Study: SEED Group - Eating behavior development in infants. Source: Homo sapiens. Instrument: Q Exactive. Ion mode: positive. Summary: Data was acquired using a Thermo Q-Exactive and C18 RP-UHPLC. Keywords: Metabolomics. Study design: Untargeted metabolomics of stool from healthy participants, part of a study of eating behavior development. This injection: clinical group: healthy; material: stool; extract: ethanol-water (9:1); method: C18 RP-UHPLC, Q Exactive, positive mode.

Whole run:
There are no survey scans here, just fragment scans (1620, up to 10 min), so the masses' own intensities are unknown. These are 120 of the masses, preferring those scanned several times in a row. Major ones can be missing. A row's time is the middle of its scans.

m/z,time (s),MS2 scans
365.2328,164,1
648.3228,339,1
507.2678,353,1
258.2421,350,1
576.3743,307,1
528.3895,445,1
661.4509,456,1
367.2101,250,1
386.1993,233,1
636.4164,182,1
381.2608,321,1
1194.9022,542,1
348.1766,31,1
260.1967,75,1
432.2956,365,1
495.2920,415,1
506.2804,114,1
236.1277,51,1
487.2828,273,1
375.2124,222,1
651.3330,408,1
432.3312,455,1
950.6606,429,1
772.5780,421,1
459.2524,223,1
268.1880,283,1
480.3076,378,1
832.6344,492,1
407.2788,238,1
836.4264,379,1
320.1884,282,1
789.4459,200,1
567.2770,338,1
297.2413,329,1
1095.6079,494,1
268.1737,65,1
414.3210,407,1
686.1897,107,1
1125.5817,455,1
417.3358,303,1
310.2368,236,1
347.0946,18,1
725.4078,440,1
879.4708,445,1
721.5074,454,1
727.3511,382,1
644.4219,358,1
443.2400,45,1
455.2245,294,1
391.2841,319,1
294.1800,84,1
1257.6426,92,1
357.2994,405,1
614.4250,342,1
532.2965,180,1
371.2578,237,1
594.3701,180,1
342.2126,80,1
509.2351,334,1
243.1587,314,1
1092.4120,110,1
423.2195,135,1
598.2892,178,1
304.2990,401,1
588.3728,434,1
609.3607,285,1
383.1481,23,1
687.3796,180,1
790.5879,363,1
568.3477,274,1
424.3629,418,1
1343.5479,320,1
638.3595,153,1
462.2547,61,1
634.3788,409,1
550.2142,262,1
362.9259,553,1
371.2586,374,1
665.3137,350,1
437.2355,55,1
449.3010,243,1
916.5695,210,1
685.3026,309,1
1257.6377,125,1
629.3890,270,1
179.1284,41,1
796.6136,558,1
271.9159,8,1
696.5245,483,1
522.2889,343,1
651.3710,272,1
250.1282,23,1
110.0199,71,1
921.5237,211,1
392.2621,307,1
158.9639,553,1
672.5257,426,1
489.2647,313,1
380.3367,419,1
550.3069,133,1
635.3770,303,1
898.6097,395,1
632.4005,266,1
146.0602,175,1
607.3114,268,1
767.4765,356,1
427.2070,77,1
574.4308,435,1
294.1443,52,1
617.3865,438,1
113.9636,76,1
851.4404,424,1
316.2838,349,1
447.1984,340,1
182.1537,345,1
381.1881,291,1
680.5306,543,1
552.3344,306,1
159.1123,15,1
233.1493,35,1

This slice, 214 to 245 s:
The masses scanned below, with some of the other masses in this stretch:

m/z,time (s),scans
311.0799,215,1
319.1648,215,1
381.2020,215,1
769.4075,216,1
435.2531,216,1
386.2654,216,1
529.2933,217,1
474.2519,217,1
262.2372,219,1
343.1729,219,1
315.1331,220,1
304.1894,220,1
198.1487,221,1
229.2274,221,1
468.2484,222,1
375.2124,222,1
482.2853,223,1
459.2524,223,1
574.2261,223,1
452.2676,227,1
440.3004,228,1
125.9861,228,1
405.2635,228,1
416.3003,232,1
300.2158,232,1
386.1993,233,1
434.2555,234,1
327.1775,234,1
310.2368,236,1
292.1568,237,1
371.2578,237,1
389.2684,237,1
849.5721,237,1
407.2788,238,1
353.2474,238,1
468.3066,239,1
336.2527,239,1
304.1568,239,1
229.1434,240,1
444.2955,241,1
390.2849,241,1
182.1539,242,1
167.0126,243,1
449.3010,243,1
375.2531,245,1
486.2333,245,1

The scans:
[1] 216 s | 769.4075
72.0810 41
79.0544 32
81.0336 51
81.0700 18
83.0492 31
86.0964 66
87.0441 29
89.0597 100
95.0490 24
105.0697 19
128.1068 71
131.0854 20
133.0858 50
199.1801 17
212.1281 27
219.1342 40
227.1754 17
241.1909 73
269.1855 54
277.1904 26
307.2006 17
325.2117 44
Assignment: Low-mass fragments fit 131.0854 C10H11+, 105.0697 C8H9+, 89.0597 C4H9O2+, 87.0441 C4H7O2+, 86.0964 C5H12N+, 81.0700 C6H9+, 79.0544 C6H7+, 72.0810 C4H10N+.

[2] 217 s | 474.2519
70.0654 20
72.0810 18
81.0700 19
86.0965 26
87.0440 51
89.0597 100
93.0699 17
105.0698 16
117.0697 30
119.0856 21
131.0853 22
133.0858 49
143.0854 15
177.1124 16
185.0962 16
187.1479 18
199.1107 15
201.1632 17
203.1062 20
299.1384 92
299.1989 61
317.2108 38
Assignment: Formula candidates: C23H40NO7S+ 0.23. Low-mass fragments fit 143.0854 C11H11+, 131.0853 C10H11+, 119.0856 C9H11+, 117.0697 C9H9+, 105.0698 C8H9+, 93.0699 C7H9+, 89.0597 C4H9O2+, 87.0440 C4H7O2+, 86.0965 C5H12N+, 81.0700 C6H9+, 72.0810 C4H10N+, 70.0654 C4H8N+.

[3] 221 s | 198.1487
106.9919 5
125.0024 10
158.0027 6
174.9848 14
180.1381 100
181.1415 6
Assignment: Best ion formula, uncertain: C11H20NO2+.
Assigned peaks: 180.1381 C11H18NO+ (H2O lost)

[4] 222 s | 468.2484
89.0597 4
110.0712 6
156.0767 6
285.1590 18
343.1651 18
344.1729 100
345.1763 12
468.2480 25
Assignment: Best ion formula, uncertain: C26H34N3O5+. A better scan would help confirm this.
Assigned peaks: 110.0712 C5H8N3+ | 156.0767 C6H10N3O2+ | 285.1590 C17H21N2O2+ | 343.1651 C19H23N2O4+ | 344.1729 C19H24N2O4+• | 468.2480 C26H34N3O5+ precursor

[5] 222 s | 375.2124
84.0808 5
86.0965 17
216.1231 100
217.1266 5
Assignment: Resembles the [M+H]+ spectrum of Pro-ile (CCC(C)C(NC(=O)C1CCCN1)C(=O)O, m/z 229.1547); the precursor differs by +C6H10O4. Formula C17H30N2O7, [M+H]+. The formula is firmer than the structure.
Assigned peaks: 84.0808 C5H10N+ | 86.0965 C5H12N+ | 216.1231 C10H18NO4+

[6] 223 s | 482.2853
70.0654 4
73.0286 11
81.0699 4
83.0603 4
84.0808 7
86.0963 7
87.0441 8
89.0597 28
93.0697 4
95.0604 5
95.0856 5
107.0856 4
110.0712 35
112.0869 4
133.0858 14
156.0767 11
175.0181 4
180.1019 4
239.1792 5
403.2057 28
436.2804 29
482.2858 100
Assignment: Precursor loses CH2O2 to 436.2804. Low-mass fragments fit 107.0856 C8H11+, 95.0856 C7H11+, 95.0604 C5H7N2+, 93.0697 C7H9+, 89.0597 C4H9O2+, 87.0441 C4H7O2+, 86.0963 C5H12N+, 84.0808 C5H10N+, 83.0603 C4H7N2+, 81.0699 C6H9+, 73.0286 C3H5O2+, 70.0654 C4H8N+.

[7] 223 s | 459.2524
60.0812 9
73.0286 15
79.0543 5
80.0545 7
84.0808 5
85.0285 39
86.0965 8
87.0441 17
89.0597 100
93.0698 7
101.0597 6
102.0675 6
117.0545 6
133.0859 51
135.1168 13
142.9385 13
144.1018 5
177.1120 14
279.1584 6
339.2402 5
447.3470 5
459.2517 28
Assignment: Low-mass fragments fit 135.1168 C10H15+, 117.0545 C5H9O3+, 93.0698 C7H9+, 89.0597 C4H9O2+, 87.0441 C4H7O2+, 86.0965 C5H12N+, 85.0285 C4H5O2+, 79.0543 C6H7+, 73.0286 C3H5O2+, 60.0812 C3H10N+.

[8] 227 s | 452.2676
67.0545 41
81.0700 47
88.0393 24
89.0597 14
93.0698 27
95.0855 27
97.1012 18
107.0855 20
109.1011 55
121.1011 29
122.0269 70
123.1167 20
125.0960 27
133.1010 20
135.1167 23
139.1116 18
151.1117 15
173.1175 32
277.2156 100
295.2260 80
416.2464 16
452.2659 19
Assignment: C21H42NO7S+; most likely C21H41NO7S as [M+H]+. No structure assigned.
Assigned peaks: 67.0545 C5H7+ | 81.0700 C6H9+ | 88.0393 C3H6NO2+ | 89.0597 C4H9O2+ | 93.0698 C7H9+ | 95.0855 C7H11+ | 97.1012 C7H13+ | 107.0855 C8H11+ | 109.1011 C8H13+ | 122.0269 C3H8NO2S+ | 123.1167 C9H15+ | 125.0960 C8H13O+ | 135.1167 C10H15+ | 139.1116 C9H15O+ | 151.1117 C10H15O+ | 173.1175 C9H17O3+ | 277.2156 C18H29O2+ | 295.2260 C18H31O3+ | 416.2464 C21H38NO5S+ (2 H2O lost) | 452.2659 C21H42NO7S+ precursor

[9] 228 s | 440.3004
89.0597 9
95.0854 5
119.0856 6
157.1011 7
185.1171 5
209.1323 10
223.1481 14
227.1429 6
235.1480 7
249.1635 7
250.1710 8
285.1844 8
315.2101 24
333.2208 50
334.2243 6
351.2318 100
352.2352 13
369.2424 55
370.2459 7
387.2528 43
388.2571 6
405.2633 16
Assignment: C24H42NO6+; most likely C24H38O6 as [M+NH4]+. No structure assigned. Likely class: Steroids and steroid derivatives.
Assigned peaks: 95.0854 C7H11+ | 119.0856 C9H11+ | 157.1011 C12H13+ | 185.1171 C10H17O3+ | 209.1323 C16H17+ | 223.1481 C17H19+ | 227.1429 C16H19O+ | 235.1480 C18H19+ | 351.2318 C24H31O2+ | 369.2424 C24H33O3+ | 387.2528 C24H35O4+ (2 H2O + NH3 lost) | 405.2633 C24H37O5+ (H2O + NH3 lost)
Ranked candidates for C24H38O6 [M+NH4]+: CC(CCC(=O)O)C1CCC2C3C(=O)C(O)C4CC(O)CCC4(C)C3CC(O)C12C (15%) | CC(CCC(=O)O)C1CCC2C3C(O)CC4CC(O)CCC4(C)C3C(=O)C(O)C12C (11%) | CC(CCC(=O)O)C1CCC2C3C(O)CC4CC(=O)C(O)CC4(C)C3CC(O)C12C (5%) | something else (69%)

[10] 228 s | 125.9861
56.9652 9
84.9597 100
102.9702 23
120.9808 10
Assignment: Reads as calcium adduct ion (CaC3H4NO2+).

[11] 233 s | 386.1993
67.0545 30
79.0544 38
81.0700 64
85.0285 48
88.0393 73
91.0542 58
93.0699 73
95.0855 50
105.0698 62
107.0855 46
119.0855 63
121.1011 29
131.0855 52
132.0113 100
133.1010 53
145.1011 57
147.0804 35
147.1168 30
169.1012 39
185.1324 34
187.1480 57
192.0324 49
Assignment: Best ion formula, uncertain: C19H32NO5S+.
Assigned peaks: 67.0545 C5H7+ | 79.0544 C6H7+ | 81.0700 C6H9+ | 85.0285 C4H5O2+ | 88.0393 C3H6NO2+ | 91.0542 C7H7+ | 93.0699 C7H9+ | 95.0855 C7H11+ | 105.0698 C8H9+ | 107.0855 C8H11+ | 119.0855 C9H11+ | 131.0855 C10H11+ | 132.0113 C4H6NO2S+ | 145.1011 C11H13+ | 147.0804 C10H11O+ | 147.1168 C11H15+ | 169.1012 C13H13+ | 185.1324 C14H17+ | 187.1480 C14H19+ | 192.0324 C6H10NO4S+
Ranked candidates for C19H31NO5S [M+H]+: CC1CCCC=CC2CCCC2C(O)C(SCC(N)C(=O)O)CC(=O)O1 (in silico) (10%) | something else (90%)

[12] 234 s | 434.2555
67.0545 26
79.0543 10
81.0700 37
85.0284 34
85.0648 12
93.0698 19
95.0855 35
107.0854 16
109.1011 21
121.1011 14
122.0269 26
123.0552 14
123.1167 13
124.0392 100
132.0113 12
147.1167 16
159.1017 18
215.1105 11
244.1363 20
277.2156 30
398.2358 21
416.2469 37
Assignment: C21H40NO6S+; most likely C21H39NO6S as [M+H]+. No structure assigned. A better scan would help confirm this.
Assigned peaks: 67.0545 C5H7+ | 79.0543 C6H7+ | 81.0700 C6H9+ | 85.0284 C4H5O2+ | 85.0648 C5H9O+ | 93.0698 C7H9+ | 95.0855 C7H11+ | 107.0854 C8H11+ | 109.1011 C8H13+ | 122.0269 C3H8NO2S+ | 123.1167 C9H15+ | 124.0392 C6H6NO2+ | 132.0113 C4H6NO2S+ | 147.1167 C11H15+ | 159.1017 C8H15O3+ | 215.1105 C11H19O2S+ | 244.1363 C12H22NO2S+ | 277.2156 C18H29O2+ | 398.2358 C21H36NO4S+ (2 H2O lost) | 416.2469 C21H38NO5S+ (H2O lost)

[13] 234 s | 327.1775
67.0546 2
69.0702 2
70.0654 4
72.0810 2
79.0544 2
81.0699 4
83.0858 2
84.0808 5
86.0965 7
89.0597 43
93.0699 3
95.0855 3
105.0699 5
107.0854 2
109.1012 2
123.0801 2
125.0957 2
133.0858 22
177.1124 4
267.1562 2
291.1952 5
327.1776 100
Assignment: Low-mass fragments fit 109.1012 C8H13+, 107.0854 C8H11+, 105.0699 C8H9+, 95.0855 C7H11+, 93.0699 C7H9+, 89.0597 C4H9O2+, 86.0965 C5H12N+, 84.0808 C5H10N+, 83.0858 C6H11+, 81.0699 C6H9+, 70.0654 C4H8N+, 69.0702 C5H9+.

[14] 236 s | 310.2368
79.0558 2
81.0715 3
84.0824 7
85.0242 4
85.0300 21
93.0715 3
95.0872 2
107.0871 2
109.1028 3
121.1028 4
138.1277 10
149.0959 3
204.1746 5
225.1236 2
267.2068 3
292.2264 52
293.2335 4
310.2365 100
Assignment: Best ion formula, uncertain: C18H32NO3+. Another ion of the same compound would help confirm this.
Assigned peaks: 138.1277 C9H16N+ | 149.0959 C10H13O+ | 204.1746 C14H22N+ | 292.2264 C18H30NO2+ (H2O lost) | 310.2365 C18H32NO3+ precursor

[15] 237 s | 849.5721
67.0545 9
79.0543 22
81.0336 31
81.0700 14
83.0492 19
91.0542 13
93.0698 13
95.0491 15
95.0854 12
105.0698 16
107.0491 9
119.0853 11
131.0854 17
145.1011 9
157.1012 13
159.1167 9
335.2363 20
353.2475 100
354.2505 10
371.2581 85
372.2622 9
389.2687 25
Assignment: Composition C48H81O12+; not identified further. Likely class: Steroids and steroid derivatives.
Assigned peaks: 67.0545 C5H7+ | 79.0543 C6H7+ | 81.0336 C5H5O+ | 81.0700 C6H9+ | 83.0492 C5H7O+ | 91.0542 C7H7+ | 93.0698 C7H9+ | 95.0491 C6H7O+ | 95.0854 C7H11+ | 105.0698 C8H9+ | 107.0491 C7H7O+ | 119.0853 C9H11+ | 131.0854 C10H11+ | 145.1011 C11H13+ | 157.1012 C12H13+ | 159.1167 C12H15+ | 335.2363 C24H31O+ | 353.2475 C24H33O2+ | 371.2581 C24H35O3+ | 389.2687 C24H37O4+

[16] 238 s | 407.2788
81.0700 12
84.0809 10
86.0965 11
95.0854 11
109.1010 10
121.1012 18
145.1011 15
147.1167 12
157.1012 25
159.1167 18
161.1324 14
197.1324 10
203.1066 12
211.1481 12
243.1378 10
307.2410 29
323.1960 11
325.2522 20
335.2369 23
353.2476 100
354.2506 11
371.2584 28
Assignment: Precursor loses 2 H2O to 371.2584, 3 H2O to 353.2476. Low-mass fragments fit 161.1324 C12H17+, 159.1167 C12H15+, 157.1012 C12H13+, 147.1167 C11H15+, 145.1011 C11H13+, 109.1010 C8H13+, 95.0854 C7H11+, 86.0965 C5H12N+, 84.0809 C5H10N+, 81.0700 C6H9+.

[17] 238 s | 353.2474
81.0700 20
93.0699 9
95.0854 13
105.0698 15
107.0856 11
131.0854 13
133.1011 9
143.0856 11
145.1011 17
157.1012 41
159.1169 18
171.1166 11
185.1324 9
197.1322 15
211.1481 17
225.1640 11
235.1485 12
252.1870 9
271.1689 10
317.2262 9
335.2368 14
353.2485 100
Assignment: Precursor loses H2O to 335.2368, 2 H2O to 317.2262. Low-mass fragments fit 171.1166 C13H15+, 159.1169 C12H15+, 157.1012 C12H13+, 145.1011 C11H13+, 143.0856 C11H11+, 131.0854 C10H11+, 107.0856 C8H11+, 105.0698 C8H9+, 95.0854 C7H11+, 93.0699 C7H9+, 81.0700 C6H9+.

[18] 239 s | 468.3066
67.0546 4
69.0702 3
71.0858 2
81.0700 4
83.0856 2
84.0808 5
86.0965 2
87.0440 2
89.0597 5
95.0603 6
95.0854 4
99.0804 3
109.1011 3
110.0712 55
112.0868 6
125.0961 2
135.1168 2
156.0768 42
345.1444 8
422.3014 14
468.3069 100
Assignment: C24H42N3O6+; most likely C24H41N3O6 as [M+H]+. No structure assigned.
Assigned peaks: 67.0546 C5H7+ | 69.0702 C5H9+ | 71.0858 C5H11+ | 81.0700 C6H9+ | 83.0856 C6H11+ | 84.0808 C5H10N+ | 86.0965 C5H12N+ | 87.0440 C4H7O2+ | 95.0603 C5H7N2+ | 95.0854 C7H11+ | 99.0804 C6H11O+ | 109.1011 C8H13+ | 110.0712 C5H8N3+ | 112.0868 C5H10N3+ | 125.0961 C8H13O+ | 135.1168 C10H15+ | 156.0768 C6H10N3O2+ | 422.3014 C23H40N3O4+ (CH2O2 lost) | 468.3069 C24H42N3O6+ precursor

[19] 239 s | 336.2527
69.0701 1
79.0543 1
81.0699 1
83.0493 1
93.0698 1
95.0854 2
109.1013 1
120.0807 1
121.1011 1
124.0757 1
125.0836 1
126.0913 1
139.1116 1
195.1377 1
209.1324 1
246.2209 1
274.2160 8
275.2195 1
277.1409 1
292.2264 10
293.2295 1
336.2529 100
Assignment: Composition C20H34NO3+; not identified further.
Assigned peaks: 69.0701 C5H9+ | 79.0543 C6H7+ | 81.0699 C6H9+ | 83.0493 C5H7O+ | 93.0698 C7H9+ | 95.0854 C7H11+ | 109.1013 C8H13+ | 120.0807 C8H10N+ | 124.0757 C7H10NO+ | 126.0913 C7H12NO+ | 139.1116 C9H15O+ | 195.1377 C12H19O2+ | 246.2209 C17H28N+ (C3H6O3 lost) | 274.2160 C18H28NO+ (C2H6O2 lost) | 292.2264 C18H30NO2+ (C2H4O lost) | 336.2529 C20H34NO3+ precursor

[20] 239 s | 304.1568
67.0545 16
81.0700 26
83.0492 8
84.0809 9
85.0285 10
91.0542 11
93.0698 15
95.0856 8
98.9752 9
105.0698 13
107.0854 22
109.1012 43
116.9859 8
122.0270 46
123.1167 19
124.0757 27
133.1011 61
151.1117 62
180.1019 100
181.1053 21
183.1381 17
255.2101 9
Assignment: C14H26NO4S+; most likely C14H25NO4S as [M+H]+. No structure assigned. Likely class: Carboxylic acids and derivatives.
Assigned peaks: 67.0545 C5H7+ | 81.0700 C6H9+ | 83.0492 C5H7O+ | 84.0809 C5H10N+ | 85.0285 C4H5O2+ | 91.0542 C7H7+ | 93.0698 C7H9+ | 95.0856 C7H11+ | 98.9752 H3O4S+ | 105.0698 C8H9+ | 107.0854 C8H11+ | 109.1012 C8H13+ | 122.0270 C3H8NO2S+ | 123.1167 C9H15+ | 124.0757 C7H10NO+ | 151.1117 C10H15O+ | 180.1019 C10H14NO2+ | 183.1381 C11H19O2+

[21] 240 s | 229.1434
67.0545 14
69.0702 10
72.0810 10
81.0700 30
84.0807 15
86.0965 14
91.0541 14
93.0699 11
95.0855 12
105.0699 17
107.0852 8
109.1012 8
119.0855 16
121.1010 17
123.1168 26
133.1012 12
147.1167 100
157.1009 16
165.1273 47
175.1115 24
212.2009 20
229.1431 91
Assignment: Precursor loses 3 H2O to 175.1115, CH2O2 + H2O to 165.1273. Low-mass fragments fit 123.1168 C9H15+, 109.1012 C8H13+, 107.0852 C8H11+, 95.0855 C7H11+, 93.0699 C7H9+, 86.0965 C5H12N+, 84.0807 C5H10N+, 81.0700 C6H9+, 72.0810 C4H10N+, 69.0702 C5H9+, 67.0545 C5H7+.

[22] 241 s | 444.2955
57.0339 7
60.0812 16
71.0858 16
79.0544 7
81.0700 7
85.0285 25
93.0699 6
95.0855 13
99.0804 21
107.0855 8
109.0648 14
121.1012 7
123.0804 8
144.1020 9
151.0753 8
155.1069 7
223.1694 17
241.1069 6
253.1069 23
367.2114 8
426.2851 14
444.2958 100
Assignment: Tentatively the lipid CAR 16:2;O3 (C23H41NO7, [M+H]+).
Assigned peaks: 57.0339 C3H5O+ | 60.0812 C3H10N+ | 71.0858 C5H11+ | 79.0544 C6H7+ | 81.0700 C6H9+ | 85.0285 C4H5O2+ | 93.0699 C7H9+ | 95.0855 C7H11+ | 99.0804 C6H11O+ | 107.0855 C8H11+ | 109.0648 C7H9O+ | 123.0804 C8H11O+ | 144.1020 C7H14NO2+ | 151.0753 C9H11O2+ | 155.1069 C9H15O2+ | 223.1694 C14H23O2+ | 241.1069 C12H17O5+ | 367.2114 C20H31O6+ | 426.2851 C23H40NO6+ (H2O lost) | 444.2958 C23H42NO7+ precursor

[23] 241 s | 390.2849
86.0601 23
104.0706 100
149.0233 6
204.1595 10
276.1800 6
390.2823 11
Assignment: Best ion formula, uncertain: C20H40NO6+. The call may need more than this one scan.
Assigned peaks: 149.0233 C8H5O3+ | 204.1595 C10H22NO3+ | 276.1800 C13H26NO5+ | 390.2823 C20H40NO6+ precursor

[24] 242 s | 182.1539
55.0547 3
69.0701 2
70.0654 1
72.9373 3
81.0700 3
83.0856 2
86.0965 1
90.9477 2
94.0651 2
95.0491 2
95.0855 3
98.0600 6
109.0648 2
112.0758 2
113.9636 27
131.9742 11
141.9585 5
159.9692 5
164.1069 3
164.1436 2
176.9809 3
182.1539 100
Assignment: Best ion formula, uncertain: C11H20NO+.

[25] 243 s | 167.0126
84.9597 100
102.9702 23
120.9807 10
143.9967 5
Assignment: Reads as calcium adduct ion (CaC5H7N2O2+).

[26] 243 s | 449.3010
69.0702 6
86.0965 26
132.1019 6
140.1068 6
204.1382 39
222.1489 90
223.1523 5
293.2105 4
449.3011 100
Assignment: Best ion formula, uncertain: C25H41N2O5+.
Assigned peaks: 69.0702 C5H9+ | 86.0965 C5H12N+ | 132.1019 C6H14NO2+ | 140.1068 C8H14NO+ | 204.1382 C13H18NO+ | 222.1489 C13H20NO2+ | 293.2105 C18H29O3+ | 449.3011 C25H41N2O5+ precursor

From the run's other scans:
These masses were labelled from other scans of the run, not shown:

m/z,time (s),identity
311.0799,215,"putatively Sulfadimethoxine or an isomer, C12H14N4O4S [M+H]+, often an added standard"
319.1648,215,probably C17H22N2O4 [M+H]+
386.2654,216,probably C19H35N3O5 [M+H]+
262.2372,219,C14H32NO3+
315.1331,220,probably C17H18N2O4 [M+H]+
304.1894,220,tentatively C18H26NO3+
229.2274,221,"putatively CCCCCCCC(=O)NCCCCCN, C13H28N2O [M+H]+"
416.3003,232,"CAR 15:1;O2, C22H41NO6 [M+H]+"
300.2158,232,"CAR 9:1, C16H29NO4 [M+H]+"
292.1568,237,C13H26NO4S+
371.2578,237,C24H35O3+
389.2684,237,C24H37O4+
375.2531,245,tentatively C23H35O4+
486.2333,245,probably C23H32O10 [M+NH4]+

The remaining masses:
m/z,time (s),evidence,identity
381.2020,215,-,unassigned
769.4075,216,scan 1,unassigned
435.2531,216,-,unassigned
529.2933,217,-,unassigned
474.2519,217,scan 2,unassigned
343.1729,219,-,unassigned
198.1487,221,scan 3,tentatively C11H20NO2+
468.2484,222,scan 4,tentatively C26H34N3O5+
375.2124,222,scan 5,probably C17H30N2O7 [M+H]+
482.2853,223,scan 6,unassigned
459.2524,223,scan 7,unassigned
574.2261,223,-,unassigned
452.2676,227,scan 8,probably C21H41NO7S [M+H]+
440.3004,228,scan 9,probably C24H38O6 [M+NH4]+
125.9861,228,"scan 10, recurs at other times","probably a calcium adduct ion (perhaps background, or a peak's tail)"
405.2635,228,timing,probably [M+H-H2O]+ of the molecule that gives 440.3004 (C24H38O6)
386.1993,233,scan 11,tentatively C19H32NO5S+
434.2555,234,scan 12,probably C21H39NO6S [M+H]+
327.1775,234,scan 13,unassigned
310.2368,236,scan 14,tentatively C18H32NO3+
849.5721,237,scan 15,C48H81O12+
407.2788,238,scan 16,unassigned
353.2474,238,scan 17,unassigned
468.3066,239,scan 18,probably C24H41N3O6 [M+H]+
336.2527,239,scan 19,C20H34NO3+
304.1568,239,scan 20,probably C14H25NO4S [M+H]+
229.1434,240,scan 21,unassigned
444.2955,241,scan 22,"tentatively CAR 16:2;O3, C23H41NO7 [M+H]+, though it lies in a PEG-type series"
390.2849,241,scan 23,tentatively C20H40NO6+
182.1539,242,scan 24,tentatively C11H20NO+
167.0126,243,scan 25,probably a calcium adduct ion
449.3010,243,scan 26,tentatively C25H41N2O5+

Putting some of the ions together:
- At 228 s, 2 masses probably come from one molecule, C24H38O6: 440.3004 [M+NH4]+ and 405.2635 [M+H-H2O]+.